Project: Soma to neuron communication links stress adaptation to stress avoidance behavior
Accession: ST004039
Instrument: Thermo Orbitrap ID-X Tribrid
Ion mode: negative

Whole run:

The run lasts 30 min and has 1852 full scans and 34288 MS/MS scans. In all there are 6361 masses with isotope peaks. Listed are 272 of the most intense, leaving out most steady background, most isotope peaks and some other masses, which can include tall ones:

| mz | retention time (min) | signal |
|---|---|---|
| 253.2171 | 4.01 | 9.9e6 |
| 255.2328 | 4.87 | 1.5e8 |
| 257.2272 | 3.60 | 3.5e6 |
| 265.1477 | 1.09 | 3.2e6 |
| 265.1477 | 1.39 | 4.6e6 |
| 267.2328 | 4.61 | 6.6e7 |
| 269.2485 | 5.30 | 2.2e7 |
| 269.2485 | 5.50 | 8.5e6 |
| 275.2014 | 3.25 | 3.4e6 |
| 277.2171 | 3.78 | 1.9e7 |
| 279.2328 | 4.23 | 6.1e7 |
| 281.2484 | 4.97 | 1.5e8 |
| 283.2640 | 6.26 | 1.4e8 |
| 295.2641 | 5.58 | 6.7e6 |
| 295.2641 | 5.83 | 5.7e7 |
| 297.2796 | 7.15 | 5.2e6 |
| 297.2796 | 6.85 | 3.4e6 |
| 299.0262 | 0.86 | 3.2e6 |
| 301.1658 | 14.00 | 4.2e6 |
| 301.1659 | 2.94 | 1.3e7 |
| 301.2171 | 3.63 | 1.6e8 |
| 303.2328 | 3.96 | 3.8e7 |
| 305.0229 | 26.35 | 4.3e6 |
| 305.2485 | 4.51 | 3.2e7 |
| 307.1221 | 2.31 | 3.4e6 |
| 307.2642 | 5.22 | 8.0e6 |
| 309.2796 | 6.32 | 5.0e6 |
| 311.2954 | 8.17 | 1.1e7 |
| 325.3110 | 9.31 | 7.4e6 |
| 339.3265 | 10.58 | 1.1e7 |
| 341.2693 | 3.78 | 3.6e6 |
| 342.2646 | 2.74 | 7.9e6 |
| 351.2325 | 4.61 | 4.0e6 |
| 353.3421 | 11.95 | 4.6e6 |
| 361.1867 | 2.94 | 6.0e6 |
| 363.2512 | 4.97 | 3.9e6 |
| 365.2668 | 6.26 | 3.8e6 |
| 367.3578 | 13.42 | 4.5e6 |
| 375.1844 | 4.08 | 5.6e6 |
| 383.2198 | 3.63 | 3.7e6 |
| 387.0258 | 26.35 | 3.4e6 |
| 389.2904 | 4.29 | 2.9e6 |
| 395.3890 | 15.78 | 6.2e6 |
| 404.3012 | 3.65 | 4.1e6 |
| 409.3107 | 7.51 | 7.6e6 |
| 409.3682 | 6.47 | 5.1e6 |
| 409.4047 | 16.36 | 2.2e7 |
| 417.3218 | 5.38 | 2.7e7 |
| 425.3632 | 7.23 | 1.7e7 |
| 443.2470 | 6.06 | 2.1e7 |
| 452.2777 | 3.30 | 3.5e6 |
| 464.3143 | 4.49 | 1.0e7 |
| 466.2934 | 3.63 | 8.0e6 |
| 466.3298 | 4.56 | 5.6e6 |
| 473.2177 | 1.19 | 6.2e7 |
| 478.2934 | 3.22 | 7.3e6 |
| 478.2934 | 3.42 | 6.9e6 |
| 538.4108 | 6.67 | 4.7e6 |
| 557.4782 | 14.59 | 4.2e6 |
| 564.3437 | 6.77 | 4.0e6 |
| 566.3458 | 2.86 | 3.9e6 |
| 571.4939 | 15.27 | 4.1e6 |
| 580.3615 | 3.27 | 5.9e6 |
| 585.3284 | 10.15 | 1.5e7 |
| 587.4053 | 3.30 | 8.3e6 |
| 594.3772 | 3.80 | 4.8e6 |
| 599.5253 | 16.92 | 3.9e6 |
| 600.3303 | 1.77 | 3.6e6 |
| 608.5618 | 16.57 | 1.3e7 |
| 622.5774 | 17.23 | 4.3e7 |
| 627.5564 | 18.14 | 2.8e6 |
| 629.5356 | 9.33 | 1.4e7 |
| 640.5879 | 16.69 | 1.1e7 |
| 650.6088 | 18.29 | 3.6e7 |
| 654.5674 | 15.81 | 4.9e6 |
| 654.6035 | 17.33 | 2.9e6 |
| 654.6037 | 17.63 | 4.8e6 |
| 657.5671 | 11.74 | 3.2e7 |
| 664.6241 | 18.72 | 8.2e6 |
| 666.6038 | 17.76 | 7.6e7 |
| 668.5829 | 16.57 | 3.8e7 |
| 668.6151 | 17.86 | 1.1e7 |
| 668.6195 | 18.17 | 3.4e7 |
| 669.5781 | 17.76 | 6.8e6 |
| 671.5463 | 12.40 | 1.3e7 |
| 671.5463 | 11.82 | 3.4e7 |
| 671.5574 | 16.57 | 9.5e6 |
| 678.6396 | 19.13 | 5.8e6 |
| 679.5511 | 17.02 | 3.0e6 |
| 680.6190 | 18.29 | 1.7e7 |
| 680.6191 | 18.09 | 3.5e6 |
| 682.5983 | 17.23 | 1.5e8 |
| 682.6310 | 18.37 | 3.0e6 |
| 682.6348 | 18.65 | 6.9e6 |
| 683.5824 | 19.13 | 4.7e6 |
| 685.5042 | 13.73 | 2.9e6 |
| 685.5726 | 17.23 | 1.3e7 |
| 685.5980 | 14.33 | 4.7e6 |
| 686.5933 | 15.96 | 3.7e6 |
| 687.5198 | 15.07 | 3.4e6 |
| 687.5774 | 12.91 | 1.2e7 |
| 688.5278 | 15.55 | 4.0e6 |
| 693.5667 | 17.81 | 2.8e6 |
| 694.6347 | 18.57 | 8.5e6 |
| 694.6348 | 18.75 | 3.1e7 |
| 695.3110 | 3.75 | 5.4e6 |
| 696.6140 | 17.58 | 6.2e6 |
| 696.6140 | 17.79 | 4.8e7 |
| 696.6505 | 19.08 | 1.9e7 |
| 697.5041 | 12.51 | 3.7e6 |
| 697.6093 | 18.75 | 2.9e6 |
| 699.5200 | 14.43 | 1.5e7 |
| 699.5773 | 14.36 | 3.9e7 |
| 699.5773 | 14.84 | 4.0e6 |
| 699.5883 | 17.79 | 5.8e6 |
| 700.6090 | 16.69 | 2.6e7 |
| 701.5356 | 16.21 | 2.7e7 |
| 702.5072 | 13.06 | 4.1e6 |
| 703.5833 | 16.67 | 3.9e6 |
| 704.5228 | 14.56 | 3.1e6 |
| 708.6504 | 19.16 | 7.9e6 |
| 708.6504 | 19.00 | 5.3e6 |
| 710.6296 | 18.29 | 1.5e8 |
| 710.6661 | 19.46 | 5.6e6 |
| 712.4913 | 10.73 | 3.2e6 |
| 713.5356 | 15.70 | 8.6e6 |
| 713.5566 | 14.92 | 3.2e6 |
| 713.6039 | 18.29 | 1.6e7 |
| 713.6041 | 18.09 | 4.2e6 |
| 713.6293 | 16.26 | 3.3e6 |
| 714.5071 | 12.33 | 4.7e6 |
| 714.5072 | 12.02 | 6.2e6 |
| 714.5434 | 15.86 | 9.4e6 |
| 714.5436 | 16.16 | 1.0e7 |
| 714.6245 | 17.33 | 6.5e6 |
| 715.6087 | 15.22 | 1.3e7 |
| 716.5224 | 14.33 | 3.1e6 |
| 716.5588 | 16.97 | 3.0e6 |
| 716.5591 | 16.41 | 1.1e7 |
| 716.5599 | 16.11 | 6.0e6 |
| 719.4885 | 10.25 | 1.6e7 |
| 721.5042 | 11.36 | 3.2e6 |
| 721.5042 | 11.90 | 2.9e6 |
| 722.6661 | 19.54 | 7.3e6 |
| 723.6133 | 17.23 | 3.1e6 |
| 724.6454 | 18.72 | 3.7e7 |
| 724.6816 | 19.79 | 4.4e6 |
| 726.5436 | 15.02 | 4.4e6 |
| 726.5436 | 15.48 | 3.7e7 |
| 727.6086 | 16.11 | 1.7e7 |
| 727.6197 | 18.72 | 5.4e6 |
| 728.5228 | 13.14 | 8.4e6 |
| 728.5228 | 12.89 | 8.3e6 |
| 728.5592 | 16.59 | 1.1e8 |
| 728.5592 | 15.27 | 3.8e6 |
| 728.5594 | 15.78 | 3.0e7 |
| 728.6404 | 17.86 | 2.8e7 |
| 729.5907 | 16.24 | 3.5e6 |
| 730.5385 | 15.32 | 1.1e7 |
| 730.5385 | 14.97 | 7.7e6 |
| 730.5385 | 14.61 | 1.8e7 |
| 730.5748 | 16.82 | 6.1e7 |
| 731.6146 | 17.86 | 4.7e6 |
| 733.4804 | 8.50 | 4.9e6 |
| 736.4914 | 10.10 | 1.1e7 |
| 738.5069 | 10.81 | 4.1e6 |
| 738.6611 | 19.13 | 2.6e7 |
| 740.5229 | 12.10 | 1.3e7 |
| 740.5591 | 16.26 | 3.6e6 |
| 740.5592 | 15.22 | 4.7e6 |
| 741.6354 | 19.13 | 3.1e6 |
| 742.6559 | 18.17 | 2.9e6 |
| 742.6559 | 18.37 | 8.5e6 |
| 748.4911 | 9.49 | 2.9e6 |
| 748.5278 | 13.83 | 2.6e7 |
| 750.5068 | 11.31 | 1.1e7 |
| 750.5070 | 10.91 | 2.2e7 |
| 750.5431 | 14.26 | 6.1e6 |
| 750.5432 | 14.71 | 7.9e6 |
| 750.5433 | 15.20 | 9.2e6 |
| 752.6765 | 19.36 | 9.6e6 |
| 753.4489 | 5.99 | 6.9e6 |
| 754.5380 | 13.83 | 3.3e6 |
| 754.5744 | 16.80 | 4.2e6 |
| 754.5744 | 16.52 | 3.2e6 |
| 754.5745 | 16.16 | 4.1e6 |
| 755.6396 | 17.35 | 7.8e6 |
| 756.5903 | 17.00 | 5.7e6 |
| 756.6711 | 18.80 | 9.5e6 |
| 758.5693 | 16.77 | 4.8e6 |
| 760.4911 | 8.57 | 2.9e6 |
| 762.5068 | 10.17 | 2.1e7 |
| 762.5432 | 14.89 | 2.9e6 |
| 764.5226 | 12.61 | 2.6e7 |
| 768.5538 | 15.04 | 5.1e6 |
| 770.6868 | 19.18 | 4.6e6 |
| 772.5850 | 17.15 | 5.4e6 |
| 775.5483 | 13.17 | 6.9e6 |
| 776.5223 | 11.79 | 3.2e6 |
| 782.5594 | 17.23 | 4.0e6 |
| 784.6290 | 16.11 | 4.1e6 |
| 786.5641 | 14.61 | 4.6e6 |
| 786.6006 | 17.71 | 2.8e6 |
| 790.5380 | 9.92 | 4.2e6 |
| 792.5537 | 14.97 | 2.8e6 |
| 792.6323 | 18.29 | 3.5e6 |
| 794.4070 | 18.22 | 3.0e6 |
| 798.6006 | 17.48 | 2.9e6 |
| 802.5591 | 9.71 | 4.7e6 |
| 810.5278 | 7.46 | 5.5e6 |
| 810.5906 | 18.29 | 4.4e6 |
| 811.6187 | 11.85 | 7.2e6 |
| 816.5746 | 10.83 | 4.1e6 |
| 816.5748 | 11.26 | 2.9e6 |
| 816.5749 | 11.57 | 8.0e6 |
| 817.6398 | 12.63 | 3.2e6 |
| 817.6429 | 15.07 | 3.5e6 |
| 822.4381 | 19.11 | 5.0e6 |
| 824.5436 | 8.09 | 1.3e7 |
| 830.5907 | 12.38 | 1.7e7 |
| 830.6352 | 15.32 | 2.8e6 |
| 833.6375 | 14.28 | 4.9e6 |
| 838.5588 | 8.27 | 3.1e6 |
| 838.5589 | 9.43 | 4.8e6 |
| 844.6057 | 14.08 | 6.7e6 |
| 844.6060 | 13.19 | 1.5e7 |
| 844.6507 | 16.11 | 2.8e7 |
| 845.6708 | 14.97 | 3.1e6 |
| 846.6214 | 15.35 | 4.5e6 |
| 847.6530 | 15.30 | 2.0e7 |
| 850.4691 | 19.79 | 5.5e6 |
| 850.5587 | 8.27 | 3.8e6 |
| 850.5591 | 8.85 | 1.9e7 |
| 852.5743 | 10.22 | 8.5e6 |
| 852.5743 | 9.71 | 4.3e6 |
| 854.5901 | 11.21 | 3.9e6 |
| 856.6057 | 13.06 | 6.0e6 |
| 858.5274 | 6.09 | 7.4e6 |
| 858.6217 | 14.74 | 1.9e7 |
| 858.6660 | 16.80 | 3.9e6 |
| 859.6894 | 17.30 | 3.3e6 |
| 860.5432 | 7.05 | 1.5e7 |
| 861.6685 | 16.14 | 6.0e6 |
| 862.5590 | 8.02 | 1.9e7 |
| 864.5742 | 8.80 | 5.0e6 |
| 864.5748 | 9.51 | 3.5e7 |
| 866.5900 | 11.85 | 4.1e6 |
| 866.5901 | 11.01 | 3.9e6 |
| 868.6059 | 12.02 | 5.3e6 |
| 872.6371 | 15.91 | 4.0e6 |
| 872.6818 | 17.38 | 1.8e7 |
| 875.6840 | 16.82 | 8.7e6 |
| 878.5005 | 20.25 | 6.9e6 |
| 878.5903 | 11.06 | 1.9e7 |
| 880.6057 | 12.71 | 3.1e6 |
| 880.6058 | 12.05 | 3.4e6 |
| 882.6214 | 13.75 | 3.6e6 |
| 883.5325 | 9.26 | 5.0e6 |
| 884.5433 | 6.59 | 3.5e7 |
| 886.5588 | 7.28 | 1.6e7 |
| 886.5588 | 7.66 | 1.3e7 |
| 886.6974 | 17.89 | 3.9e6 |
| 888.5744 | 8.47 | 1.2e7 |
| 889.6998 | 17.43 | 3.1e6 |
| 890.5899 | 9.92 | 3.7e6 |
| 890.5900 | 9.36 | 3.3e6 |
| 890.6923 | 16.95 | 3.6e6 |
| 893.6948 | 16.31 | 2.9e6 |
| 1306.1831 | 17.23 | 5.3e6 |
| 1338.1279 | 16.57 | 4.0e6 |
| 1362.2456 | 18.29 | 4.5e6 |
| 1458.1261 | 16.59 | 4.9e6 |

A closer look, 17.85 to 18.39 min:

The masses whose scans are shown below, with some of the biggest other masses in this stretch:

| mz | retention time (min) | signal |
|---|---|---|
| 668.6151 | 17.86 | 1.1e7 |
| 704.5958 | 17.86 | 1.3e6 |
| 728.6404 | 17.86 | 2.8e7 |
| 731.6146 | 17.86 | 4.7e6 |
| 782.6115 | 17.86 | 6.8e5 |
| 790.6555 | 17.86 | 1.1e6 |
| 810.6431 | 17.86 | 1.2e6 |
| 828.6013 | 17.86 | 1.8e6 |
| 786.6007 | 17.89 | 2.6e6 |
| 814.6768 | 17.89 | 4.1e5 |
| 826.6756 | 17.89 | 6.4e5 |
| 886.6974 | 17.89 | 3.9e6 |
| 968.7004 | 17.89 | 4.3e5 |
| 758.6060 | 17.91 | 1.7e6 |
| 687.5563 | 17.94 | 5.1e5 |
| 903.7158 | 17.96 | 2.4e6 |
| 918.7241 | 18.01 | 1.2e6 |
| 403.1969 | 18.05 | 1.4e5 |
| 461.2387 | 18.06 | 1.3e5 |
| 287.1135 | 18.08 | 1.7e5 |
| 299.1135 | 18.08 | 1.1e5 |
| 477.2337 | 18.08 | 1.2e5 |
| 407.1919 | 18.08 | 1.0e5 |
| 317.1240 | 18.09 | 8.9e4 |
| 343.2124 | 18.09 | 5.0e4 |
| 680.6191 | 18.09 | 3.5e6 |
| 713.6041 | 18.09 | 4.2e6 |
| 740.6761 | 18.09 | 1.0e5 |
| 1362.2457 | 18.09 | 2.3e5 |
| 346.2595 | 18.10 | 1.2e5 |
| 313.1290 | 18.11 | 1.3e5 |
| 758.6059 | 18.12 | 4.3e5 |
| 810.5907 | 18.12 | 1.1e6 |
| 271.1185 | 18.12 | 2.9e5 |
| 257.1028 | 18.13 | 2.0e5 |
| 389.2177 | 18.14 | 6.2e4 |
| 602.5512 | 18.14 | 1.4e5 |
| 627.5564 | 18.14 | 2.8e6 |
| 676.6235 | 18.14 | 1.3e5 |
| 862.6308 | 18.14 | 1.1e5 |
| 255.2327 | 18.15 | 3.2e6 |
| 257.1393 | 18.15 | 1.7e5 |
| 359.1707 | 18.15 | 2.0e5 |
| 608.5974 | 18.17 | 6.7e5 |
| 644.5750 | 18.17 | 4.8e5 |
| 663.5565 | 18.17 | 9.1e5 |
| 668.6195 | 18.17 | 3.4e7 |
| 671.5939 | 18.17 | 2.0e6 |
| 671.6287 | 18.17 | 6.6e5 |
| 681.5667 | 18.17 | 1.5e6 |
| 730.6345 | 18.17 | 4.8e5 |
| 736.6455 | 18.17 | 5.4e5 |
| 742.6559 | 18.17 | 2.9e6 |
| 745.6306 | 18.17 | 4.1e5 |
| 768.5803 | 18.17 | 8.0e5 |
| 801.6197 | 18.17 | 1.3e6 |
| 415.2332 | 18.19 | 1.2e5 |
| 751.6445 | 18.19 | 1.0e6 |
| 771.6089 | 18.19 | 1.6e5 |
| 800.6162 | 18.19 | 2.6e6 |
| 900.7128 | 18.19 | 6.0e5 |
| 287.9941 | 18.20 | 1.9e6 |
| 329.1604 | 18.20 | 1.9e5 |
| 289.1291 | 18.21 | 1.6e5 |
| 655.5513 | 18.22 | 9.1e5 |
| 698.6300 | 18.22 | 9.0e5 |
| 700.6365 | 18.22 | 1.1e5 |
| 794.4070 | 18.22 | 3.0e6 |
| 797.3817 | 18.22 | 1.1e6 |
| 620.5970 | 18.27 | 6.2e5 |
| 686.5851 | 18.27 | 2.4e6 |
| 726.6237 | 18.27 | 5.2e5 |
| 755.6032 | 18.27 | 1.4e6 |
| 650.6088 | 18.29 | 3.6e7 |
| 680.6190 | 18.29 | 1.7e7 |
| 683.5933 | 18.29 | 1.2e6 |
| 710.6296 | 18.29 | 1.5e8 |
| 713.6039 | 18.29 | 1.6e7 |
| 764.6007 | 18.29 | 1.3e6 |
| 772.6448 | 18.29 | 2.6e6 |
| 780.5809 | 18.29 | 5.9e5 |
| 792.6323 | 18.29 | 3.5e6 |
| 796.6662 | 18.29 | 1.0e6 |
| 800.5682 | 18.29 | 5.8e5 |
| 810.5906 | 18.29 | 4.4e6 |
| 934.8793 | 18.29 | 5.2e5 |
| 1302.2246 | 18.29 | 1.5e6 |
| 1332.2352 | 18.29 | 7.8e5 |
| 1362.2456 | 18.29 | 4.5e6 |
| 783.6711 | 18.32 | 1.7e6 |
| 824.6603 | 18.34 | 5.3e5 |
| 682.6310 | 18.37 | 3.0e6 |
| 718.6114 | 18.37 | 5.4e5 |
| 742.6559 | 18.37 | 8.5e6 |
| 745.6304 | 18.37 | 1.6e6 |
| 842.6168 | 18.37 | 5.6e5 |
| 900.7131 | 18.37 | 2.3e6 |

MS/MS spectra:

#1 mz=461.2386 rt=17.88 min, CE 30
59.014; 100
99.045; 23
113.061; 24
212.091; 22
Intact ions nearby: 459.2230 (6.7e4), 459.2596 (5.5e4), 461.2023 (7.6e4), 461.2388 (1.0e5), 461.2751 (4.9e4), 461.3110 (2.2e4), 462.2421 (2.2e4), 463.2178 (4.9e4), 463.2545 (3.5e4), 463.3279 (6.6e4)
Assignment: Composition C22H37O10-; not identified further.
Assigned peaks:
  59.014 C2H3O2-
  99.045 C5H7O2-
  113.061 C6H9O2-

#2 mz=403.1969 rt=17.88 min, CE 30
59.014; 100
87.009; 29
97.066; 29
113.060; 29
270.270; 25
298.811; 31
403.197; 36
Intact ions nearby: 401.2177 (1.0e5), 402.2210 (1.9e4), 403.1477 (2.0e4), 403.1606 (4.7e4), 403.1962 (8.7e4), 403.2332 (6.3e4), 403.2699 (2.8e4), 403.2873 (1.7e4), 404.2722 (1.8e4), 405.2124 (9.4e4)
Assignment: Composition C19H31O9-; not identified further.
Assigned peaks:
  59.014 C2H3O2-
  87.009 C3H3O3-
  97.066 C6H9O-
  113.060 C6H9O2-
  403.197 precursor

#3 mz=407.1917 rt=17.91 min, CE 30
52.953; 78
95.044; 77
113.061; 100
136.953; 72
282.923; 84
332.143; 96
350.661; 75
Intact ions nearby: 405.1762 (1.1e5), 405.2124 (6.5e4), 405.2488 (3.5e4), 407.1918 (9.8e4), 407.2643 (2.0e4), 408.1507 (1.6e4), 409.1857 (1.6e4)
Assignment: Best ion formula, uncertain: C18H31O10-. This scan alone may not settle the call. Much of the strong signal is not assigned to this ion.

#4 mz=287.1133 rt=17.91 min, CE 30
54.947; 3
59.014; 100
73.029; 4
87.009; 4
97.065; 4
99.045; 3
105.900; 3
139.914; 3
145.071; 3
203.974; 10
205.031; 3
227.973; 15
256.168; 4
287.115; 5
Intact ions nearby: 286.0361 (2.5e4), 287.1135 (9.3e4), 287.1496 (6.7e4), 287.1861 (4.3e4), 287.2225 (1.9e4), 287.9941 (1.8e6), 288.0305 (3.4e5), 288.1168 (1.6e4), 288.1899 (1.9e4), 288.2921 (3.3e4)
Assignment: Best ion formula, uncertain: C13H19O7-. The spectrum may be mixed.
Assigned peaks:
  59.014 C2H3O2-
  87.009 C3H3O3-
  287.115 precursor

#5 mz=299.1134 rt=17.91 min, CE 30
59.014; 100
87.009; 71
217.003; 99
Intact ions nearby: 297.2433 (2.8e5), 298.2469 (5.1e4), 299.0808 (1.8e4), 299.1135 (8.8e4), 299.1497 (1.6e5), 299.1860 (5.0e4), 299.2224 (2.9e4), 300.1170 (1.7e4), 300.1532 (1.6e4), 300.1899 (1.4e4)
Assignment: Best ion formula, uncertain: C14H19O7-. This scan alone may not settle the call. The spectrum may be mixed.
Assigned peaks:
  59.014 C2H3O2-
  87.009 C3H3O3-

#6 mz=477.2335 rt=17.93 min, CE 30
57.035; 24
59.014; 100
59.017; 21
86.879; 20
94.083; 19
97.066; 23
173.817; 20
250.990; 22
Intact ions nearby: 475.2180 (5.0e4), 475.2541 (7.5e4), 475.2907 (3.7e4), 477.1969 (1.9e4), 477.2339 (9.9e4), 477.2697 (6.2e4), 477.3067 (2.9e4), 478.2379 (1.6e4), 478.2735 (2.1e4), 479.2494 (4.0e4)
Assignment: Composition C22H37O11-; not identified further. This scan alone may not settle the call. The spectrum may be mixed.
Assigned peaks:
  57.035 C3H5O-
  59.014 C2H3O2-
  97.066 C6H9O-

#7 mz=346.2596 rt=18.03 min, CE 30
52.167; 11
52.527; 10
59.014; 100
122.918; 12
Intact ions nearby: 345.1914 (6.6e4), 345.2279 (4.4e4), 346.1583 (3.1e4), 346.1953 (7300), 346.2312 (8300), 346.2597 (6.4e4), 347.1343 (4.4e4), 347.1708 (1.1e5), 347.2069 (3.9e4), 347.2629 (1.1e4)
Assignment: Composition C18H36NO5-; not identified further. This scan alone may not settle the call.
Assigned peaks:
  59.014 C2H3O2-

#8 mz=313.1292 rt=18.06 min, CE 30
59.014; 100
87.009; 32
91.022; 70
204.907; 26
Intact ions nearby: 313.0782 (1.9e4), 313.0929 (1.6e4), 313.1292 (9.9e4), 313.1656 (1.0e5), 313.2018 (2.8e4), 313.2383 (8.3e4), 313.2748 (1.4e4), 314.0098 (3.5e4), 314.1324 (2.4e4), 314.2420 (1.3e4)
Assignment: Composition C15H21O7-; not identified further. This ion alone may not settle the call.
Assigned peaks:
  59.014 C2H3O2-
  87.009 C3H3O3-

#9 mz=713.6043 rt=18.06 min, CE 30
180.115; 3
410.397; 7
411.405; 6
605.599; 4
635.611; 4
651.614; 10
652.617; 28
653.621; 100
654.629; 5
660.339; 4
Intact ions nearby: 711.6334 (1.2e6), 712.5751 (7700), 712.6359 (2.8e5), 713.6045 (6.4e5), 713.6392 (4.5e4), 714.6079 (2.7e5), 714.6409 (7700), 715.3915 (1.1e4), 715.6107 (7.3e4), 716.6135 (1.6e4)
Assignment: Tentative formulas, best first: C41H81N2O7- 0.51. The first would be C39H78N2O5 as [M+CH3COO]-. Under C41H81N2O7-: fragment formulas: 635.611 C40H79N2O3-, 605.599 C39H77N2O2-.

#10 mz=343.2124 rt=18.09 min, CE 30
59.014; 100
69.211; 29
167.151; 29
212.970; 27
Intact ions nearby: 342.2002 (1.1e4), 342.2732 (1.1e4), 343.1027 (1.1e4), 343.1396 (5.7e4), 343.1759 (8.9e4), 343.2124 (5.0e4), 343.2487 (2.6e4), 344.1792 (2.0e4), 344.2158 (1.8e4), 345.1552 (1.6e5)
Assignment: Best ion formula, uncertain: C18H31O6-. The spectrum may be mixed.
Assigned peaks:
  59.014 C2H3O2-

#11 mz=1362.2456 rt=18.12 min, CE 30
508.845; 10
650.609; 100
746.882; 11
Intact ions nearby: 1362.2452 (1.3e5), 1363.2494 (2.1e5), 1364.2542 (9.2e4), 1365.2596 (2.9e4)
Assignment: Best ion formula, uncertain: C84H165N2O10-. This ion alone may not settle the call. Much of the strong signal is not assigned to this ion.

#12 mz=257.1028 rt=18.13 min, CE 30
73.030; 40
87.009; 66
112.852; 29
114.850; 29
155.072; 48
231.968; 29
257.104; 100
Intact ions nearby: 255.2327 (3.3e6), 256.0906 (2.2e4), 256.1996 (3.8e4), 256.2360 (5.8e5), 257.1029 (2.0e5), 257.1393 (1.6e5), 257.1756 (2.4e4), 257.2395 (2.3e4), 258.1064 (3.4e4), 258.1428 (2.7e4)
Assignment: Best ion formula, uncertain: C12H17O6-. The spectrum may be mixed.
Assigned peaks:
  73.030 C3H5O2-
  87.009 C3H3O3-
  155.072 C8H11O3-
  257.104 precursor

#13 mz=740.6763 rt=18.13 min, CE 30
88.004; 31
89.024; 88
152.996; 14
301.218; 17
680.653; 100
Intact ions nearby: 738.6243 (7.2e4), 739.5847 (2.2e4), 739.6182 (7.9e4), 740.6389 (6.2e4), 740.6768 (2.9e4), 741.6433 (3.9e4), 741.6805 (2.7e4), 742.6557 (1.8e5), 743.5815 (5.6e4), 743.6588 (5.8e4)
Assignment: Composition C45H90NO6-; not identified further. Likely class: Sphingolipids. The spectrum may be mixed.
Assigned peaks:
  88.004 C2H2NO3-
  89.024 C3H5O3-
  301.218 C20H29O2-

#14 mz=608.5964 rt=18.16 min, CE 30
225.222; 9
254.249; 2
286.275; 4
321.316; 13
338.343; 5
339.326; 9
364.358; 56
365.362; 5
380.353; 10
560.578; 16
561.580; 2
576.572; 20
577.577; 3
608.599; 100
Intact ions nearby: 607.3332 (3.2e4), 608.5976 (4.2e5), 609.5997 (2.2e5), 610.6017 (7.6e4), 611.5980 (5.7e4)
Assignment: Composition C39H78NO3-; not identified further.
Assigned peaks:
  225.222 C15H29O-
  286.275 C17H36NO2-
  321.316 C22H41O-
  338.343 C22H44NO-
  339.326 C22H43O2-
  364.358 C24H46NO-
  380.353 C24H46NO2-
  560.578 C38H74NO- loss of CH4O2
  576.572 C38H74NO2- loss of CH4O
  608.599 precursor

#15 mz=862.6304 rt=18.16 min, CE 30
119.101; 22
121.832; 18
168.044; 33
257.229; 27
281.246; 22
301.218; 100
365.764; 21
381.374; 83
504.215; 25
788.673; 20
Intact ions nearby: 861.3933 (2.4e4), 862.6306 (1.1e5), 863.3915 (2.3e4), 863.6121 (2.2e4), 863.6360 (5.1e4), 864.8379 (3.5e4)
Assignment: Ion C50H89NO8P-, likely [M-H]- of C50H90NO8P; structure open. This scan alone may not settle the call.
Assigned peaks:
  168.044 C4H11NO4P-
  301.218 C20H29O2-
  381.374 C25H49O2-

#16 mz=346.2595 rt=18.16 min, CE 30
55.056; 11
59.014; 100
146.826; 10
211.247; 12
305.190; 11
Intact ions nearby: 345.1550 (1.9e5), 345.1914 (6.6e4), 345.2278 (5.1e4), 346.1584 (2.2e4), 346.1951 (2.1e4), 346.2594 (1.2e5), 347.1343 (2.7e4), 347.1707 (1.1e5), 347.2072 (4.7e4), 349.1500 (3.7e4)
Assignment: Composition C18H36NO5-; not identified further.
Assigned peaks:
  55.056 C4H7-
  59.014 C2H3O2-

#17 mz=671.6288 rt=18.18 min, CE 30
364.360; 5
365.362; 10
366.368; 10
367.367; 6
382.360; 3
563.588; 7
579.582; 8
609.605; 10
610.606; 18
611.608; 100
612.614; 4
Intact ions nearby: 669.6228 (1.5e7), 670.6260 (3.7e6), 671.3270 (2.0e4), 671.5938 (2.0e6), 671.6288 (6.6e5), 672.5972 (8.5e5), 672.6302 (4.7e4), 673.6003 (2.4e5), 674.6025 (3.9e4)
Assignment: Reads as inorganic or metal-containing ion. The spectrum may be mixed.

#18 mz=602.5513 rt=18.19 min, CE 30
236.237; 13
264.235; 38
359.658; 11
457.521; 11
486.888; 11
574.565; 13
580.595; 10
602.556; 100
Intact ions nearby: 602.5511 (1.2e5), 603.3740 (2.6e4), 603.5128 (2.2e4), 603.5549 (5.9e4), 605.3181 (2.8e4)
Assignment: Reads as inorganic or metal-containing ion.

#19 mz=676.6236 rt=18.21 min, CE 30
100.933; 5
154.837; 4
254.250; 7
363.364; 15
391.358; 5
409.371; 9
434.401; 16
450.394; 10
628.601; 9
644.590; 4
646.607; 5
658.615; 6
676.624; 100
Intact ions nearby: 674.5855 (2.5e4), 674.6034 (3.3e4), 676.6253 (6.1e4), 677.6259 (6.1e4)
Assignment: Not annotated.

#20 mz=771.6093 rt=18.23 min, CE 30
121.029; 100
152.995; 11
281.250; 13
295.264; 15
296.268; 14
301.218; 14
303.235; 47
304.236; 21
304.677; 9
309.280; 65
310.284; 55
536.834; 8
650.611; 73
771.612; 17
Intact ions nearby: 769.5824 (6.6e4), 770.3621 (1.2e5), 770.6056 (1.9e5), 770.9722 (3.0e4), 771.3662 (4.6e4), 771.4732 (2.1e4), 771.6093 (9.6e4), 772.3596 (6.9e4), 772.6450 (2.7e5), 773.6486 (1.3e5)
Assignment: Tentatively the lipid PC O-36:2 (C44H86NO7P, [M-H]-). What was isolated is the M+1 isotope of that ion. The spectrum may be mixed.

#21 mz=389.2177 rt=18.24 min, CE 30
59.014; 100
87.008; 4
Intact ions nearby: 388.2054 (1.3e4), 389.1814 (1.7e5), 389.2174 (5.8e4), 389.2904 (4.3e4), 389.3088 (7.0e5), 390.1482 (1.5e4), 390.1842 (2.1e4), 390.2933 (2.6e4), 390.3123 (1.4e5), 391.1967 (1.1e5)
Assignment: Best ion formula, uncertain: C19H33O8-. The spectrum may be mixed.
Assigned peaks:
  59.014 C2H3O2-
  87.008 C3H3O3-

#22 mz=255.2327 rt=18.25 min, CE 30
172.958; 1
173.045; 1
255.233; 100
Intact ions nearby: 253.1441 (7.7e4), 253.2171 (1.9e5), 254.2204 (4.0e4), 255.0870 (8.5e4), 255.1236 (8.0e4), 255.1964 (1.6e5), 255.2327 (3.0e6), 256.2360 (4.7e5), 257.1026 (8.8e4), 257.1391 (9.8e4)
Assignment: Best ion formula, uncertain: C16H31O2-. This scan alone may not settle the call.

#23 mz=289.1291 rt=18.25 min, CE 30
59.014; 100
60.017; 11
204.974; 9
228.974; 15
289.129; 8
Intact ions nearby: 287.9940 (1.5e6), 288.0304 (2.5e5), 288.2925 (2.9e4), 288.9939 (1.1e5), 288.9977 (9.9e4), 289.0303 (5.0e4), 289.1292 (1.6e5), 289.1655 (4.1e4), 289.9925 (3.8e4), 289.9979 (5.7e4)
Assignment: Best ion formula, uncertain: C13H21O7-. This scan alone may not settle the call. The spectrum may be mixed.
Assigned peaks:
  59.014 C2H3O2-
  289.129 precursor

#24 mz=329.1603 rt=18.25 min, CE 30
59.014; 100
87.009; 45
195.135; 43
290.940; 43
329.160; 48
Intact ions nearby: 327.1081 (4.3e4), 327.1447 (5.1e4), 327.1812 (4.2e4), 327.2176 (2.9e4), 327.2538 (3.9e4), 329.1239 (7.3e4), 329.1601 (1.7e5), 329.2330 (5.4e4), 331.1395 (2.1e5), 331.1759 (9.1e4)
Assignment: Best ion formula, uncertain: C16H25O7-.
Assigned peaks:
  59.014 C2H3O2-
  87.009 C3H3O3-
  329.160 precursor

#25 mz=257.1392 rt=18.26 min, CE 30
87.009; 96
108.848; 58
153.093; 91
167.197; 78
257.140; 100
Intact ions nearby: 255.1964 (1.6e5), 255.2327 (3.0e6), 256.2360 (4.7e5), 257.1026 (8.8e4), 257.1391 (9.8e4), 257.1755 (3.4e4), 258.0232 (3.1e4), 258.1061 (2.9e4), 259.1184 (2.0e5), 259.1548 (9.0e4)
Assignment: Best ion formula, uncertain: C13H21O5-. This scan alone may not settle the call. The spectrum may be mixed.

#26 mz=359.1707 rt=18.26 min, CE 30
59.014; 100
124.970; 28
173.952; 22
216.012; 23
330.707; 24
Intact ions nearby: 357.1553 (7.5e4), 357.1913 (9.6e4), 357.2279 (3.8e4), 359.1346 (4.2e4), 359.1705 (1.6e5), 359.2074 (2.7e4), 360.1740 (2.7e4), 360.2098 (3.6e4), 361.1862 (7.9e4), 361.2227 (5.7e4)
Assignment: Best ion formula, uncertain: C17H27O8-.
Assigned peaks:
  59.014 C2H3O2-

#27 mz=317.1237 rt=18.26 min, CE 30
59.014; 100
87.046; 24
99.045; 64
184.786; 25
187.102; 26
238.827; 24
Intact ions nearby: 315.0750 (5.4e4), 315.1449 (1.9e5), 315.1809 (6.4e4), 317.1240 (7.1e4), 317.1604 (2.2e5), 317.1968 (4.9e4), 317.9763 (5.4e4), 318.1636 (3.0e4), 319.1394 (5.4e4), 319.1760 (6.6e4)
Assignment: Best ion formula, uncertain: C14H21O8-. The spectrum may be mixed.
Assigned peaks:
  59.014 C2H3O2-
  87.046 C4H7O2-
  99.045 C5H7O2-

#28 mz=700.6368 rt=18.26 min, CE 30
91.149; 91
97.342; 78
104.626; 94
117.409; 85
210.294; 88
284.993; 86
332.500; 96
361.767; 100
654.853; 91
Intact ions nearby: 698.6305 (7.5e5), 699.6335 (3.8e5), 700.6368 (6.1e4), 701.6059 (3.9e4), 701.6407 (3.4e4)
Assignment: Best ion formula, uncertain: C42H84NO6-. What was isolated is the M+2 isotope of that ion.

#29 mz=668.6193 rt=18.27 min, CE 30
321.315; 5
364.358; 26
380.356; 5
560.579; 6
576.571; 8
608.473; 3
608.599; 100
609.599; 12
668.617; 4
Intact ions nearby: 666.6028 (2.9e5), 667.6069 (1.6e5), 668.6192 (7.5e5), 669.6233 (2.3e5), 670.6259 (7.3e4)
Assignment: [M+CH3COO]- of Cer 39:0;O2, C39H79NO3.
Assigned peaks:
  364.358 C24H46NO-
  560.579 C38H74NO-
  576.571 C38H74NO2- loss of C3H8O3
  608.599 C39H78NO3- loss of C2H4O2
  668.617 precursor

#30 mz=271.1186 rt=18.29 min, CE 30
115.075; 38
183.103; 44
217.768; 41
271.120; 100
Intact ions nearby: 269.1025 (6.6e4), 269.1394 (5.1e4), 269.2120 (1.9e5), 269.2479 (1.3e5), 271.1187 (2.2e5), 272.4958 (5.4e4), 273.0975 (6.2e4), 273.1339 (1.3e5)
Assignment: Best ion formula, uncertain: C13H19O6-. This scan alone may not settle the call.

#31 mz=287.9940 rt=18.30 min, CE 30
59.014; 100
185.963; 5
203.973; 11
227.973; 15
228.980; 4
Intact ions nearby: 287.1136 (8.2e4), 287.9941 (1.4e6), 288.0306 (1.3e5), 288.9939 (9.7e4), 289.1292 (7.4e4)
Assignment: Precursor loses C2H4O2 to 227.973. Tentative formulas, best first: C8H8N3O5P2- 0.40; C10H8Cl2N3O3- 0.28.

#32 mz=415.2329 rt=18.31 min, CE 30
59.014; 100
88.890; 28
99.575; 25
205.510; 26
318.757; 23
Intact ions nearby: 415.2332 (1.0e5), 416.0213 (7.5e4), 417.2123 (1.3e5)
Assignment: Best ion formula, uncertain: C21H35O8-. Much of the strong signal is not assigned to this ion.

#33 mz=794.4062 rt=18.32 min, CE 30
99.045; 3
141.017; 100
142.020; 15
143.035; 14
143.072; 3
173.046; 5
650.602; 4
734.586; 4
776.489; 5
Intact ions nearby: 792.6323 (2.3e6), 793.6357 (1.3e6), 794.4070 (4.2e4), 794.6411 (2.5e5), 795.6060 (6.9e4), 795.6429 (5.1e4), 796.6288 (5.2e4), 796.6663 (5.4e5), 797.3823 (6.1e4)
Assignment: No annotation. The spectrum may be mixed.

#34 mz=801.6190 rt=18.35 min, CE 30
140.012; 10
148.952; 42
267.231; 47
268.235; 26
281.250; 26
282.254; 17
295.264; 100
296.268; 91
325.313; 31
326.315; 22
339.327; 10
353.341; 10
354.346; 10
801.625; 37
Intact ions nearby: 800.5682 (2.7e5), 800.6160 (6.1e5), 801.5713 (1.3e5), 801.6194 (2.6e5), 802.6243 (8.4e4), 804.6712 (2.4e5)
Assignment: Composition C45H87NO8P-; not identified further. What was isolated is the M+1 isotope of that ion.

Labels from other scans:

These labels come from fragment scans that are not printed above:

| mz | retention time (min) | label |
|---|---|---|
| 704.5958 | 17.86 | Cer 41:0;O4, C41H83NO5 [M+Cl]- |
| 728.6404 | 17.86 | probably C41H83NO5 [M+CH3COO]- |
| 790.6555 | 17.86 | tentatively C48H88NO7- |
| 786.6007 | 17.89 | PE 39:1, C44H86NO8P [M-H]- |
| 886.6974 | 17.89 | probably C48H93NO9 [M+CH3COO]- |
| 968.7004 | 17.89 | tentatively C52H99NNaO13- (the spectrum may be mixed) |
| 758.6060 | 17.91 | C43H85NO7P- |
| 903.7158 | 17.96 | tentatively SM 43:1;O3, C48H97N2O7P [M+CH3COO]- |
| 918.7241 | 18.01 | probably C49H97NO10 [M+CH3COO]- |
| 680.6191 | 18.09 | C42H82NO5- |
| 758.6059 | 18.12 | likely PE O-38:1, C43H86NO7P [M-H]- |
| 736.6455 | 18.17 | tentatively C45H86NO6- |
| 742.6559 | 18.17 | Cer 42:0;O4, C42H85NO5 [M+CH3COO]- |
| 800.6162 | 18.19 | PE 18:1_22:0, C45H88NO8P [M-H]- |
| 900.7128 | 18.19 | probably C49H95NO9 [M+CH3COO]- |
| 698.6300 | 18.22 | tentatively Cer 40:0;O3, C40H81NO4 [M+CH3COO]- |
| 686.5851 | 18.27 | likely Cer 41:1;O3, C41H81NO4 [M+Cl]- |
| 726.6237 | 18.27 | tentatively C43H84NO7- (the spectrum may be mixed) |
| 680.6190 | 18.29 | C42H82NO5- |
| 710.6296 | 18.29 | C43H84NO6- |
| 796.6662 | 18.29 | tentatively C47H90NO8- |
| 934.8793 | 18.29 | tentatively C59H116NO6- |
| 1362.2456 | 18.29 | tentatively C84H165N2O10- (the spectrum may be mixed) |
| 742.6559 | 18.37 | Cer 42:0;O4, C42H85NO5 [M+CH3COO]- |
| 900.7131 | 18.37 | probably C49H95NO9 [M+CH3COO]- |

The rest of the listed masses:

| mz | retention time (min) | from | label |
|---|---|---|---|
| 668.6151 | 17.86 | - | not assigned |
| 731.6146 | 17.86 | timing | probably [M+NO3]- of the molecule that gives 704.5958 (Cer 41:0;O4) |
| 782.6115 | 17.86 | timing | probably [M+CF3COO]- of the molecule that gives 704.5958 (Cer 41:0;O4) |
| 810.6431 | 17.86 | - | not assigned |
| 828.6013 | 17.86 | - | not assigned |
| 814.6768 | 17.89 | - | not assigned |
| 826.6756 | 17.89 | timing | probably [M-H]- of the molecule that gives 886.6974 (C48H93NO9) |
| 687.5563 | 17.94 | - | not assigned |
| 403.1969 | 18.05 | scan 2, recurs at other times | C19H31O9- (perhaps background, or a peak's tail) |
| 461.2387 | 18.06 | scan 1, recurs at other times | C22H37O10- (perhaps background, or a peak's tail) |
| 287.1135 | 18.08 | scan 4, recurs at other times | tentatively C13H19O7- (the spectrum may be mixed) (perhaps background, or a peak's tail) |
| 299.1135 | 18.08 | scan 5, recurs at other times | tentatively C14H19O7- (the spectrum may be mixed) (perhaps background, or a peak's tail) |
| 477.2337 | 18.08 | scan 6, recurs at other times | probably C22H37O11- (the spectrum may be mixed) (perhaps background, or a peak's tail) |
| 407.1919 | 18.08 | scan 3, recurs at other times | tentatively C18H31O10- (the spectrum may be mixed) (perhaps background, or a peak's tail) |
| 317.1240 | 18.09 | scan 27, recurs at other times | tentatively C14H21O8- (the spectrum may be mixed) (perhaps background, or a peak's tail) |
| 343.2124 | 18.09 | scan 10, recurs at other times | tentatively C18H31O6- (the spectrum may be mixed) (perhaps background, or a peak's tail) |
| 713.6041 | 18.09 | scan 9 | not assigned |
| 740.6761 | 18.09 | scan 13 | C45H90NO6- (the spectrum may be mixed) |
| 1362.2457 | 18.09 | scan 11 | tentatively C84H165N2O10- (the spectrum may be mixed) |
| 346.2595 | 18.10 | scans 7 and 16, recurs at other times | probably C18H36NO5- (perhaps background, or a peak's tail) |
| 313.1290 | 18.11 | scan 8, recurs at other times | probably C15H21O7- (perhaps background, or a peak's tail) |
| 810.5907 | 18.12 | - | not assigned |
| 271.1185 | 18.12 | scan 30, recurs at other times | tentatively C13H19O6- (perhaps background, or a peak's tail) |
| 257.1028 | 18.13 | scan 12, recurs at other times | tentatively C12H17O6- (the spectrum may be mixed) (perhaps background, or a peak's tail) |
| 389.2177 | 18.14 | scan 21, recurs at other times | tentatively C19H33O8- (the spectrum may be mixed) (perhaps background, or a peak's tail) |
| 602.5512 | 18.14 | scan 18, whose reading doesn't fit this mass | not assigned |
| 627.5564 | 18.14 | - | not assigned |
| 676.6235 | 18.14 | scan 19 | not assigned |
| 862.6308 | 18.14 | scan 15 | probably C50H90NO8P [M-H]- |
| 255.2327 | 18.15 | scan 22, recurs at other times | tentatively C16H31O2- (perhaps background, or a peak's tail) |
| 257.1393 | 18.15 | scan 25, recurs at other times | tentatively C13H21O5- (the spectrum may be mixed) (perhaps background, or a peak's tail) |
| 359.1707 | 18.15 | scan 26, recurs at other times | tentatively C17H27O8- (perhaps background, or a peak's tail) |
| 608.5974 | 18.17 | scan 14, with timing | probably [M-H]- of the molecule that gives 668.6195 (Cer 39:0;O2) |
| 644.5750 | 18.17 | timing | probably [M+Cl]- of the molecule that gives 668.6195 (Cer 39:0;O2) |
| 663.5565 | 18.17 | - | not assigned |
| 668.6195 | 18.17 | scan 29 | Cer 39:0;O2, C39H79NO3 [M+CH3COO]- |
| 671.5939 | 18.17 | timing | probably [M+NO3]- of the molecule that gives 668.6195 (Cer 39:0;O2) |
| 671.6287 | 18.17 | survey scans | probably an isotope peak of 668.6195 |
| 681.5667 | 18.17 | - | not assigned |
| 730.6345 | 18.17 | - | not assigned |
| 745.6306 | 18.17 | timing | probably [M+NO3]- of the molecule that gives 742.6559 (Cer 42:0;O4) |
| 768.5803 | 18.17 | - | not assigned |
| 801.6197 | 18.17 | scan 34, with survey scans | probably an isotope peak of 800.6162 |
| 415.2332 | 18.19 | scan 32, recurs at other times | tentatively C21H35O8- (the spectrum may be mixed) (perhaps background, or a peak's tail) |
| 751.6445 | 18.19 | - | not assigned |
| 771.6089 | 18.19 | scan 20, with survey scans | probably an isotope peak of 770.6058 |
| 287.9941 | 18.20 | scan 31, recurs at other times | not assigned (perhaps background, or a peak's tail) |
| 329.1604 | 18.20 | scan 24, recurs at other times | tentatively C16H25O7- (perhaps background, or a peak's tail) |
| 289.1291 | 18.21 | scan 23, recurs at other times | tentatively C13H21O7- (the spectrum may be mixed) (perhaps background, or a peak's tail) |
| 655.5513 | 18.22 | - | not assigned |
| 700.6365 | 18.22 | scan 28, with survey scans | probably an isotope peak of 698.6300 |
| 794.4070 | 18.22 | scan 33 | not assigned |
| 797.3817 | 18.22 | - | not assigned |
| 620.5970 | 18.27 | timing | probably [M-H]- of the molecule that gives 680.6190 (C40H79NO3) |
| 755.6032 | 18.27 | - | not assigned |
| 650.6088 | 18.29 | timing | probably [M-H]- of the molecule that gives 686.5851 (likely Cer 41:1;O3) |
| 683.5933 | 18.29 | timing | probably [M+NO3]- of the molecule that gives 680.6190 (C40H79NO3) |
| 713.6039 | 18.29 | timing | probably [M+NO3]- of the molecule that gives 686.5851 (likely Cer 41:1;O3) |
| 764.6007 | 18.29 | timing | probably [M+CF3COO]- of the molecule that gives 686.5851 (likely Cer 41:1;O3) |
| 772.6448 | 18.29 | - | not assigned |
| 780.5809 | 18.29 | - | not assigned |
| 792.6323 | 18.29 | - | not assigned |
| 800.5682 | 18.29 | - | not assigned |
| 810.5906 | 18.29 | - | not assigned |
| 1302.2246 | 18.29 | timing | probably [2M-H]- of the molecule that gives 686.5851 (likely Cer 41:1;O3) |
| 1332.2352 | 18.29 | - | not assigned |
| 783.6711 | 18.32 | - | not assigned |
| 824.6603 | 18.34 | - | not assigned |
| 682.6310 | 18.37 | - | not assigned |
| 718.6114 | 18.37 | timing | probably [M+Cl]- of the molecule that gives 742.6559 (Cer 42:0;O4) |
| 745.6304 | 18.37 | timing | probably [M+NO3]- of the molecule that gives 742.6559 (Cer 42:0;O4) |
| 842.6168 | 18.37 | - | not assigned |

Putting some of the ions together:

- At 17.86 min, 3 masses probably come from one molecule, Cer 41:0;O4 (C41H83NO5): 704.5958 [M+Cl]-, 731.6146 [M+NO3]- and 782.6115 [M+CF3COO]-.
- At 17.89 min, 2 masses probably come from one molecule, C48H93NO9: 886.6974 [M+CH3COO]- and 826.6756 [M-H]-.
- At 18.17 min, 4 masses probably come from one molecule, Cer 39:0;O2 (C39H79NO3): 668.6195 [M+CH3COO]-, 608.5974 [M-H]-, 644.5750 [M+Cl]- and 671.5939 [M+NO3]-.
- At 18.17 min, 2 masses probably come from one molecule, Cer 42:0;O4 (C42H85NO5): 742.6559 [M+CH3COO]- and 745.6306 [M+NO3]-.
- At 18.27 min, 5 masses probably come from one molecule, likely Cer 41:1;O3 (C41H81NO4): 686.5851 [M+Cl]-, 650.6088 [M-H]-, 713.6039 [M+NO3]-, 764.6007 [M+CF3COO]- and 1302.2246 [2M-H]-.
- At 18.29 min, 3 masses probably come from one molecule, C40H79NO3: 680.6190 [M+CH3COO]-, 620.5970 [M-H]- and 683.5933 [M+NO3]-.
- At 18.37 min, 3 masses probably come from one molecule, Cer 42:0;O4 (C42H85NO5): 742.6559 [M+CH3COO]-, 718.6114 [M+Cl]- and 745.6304 [M+NO3]-.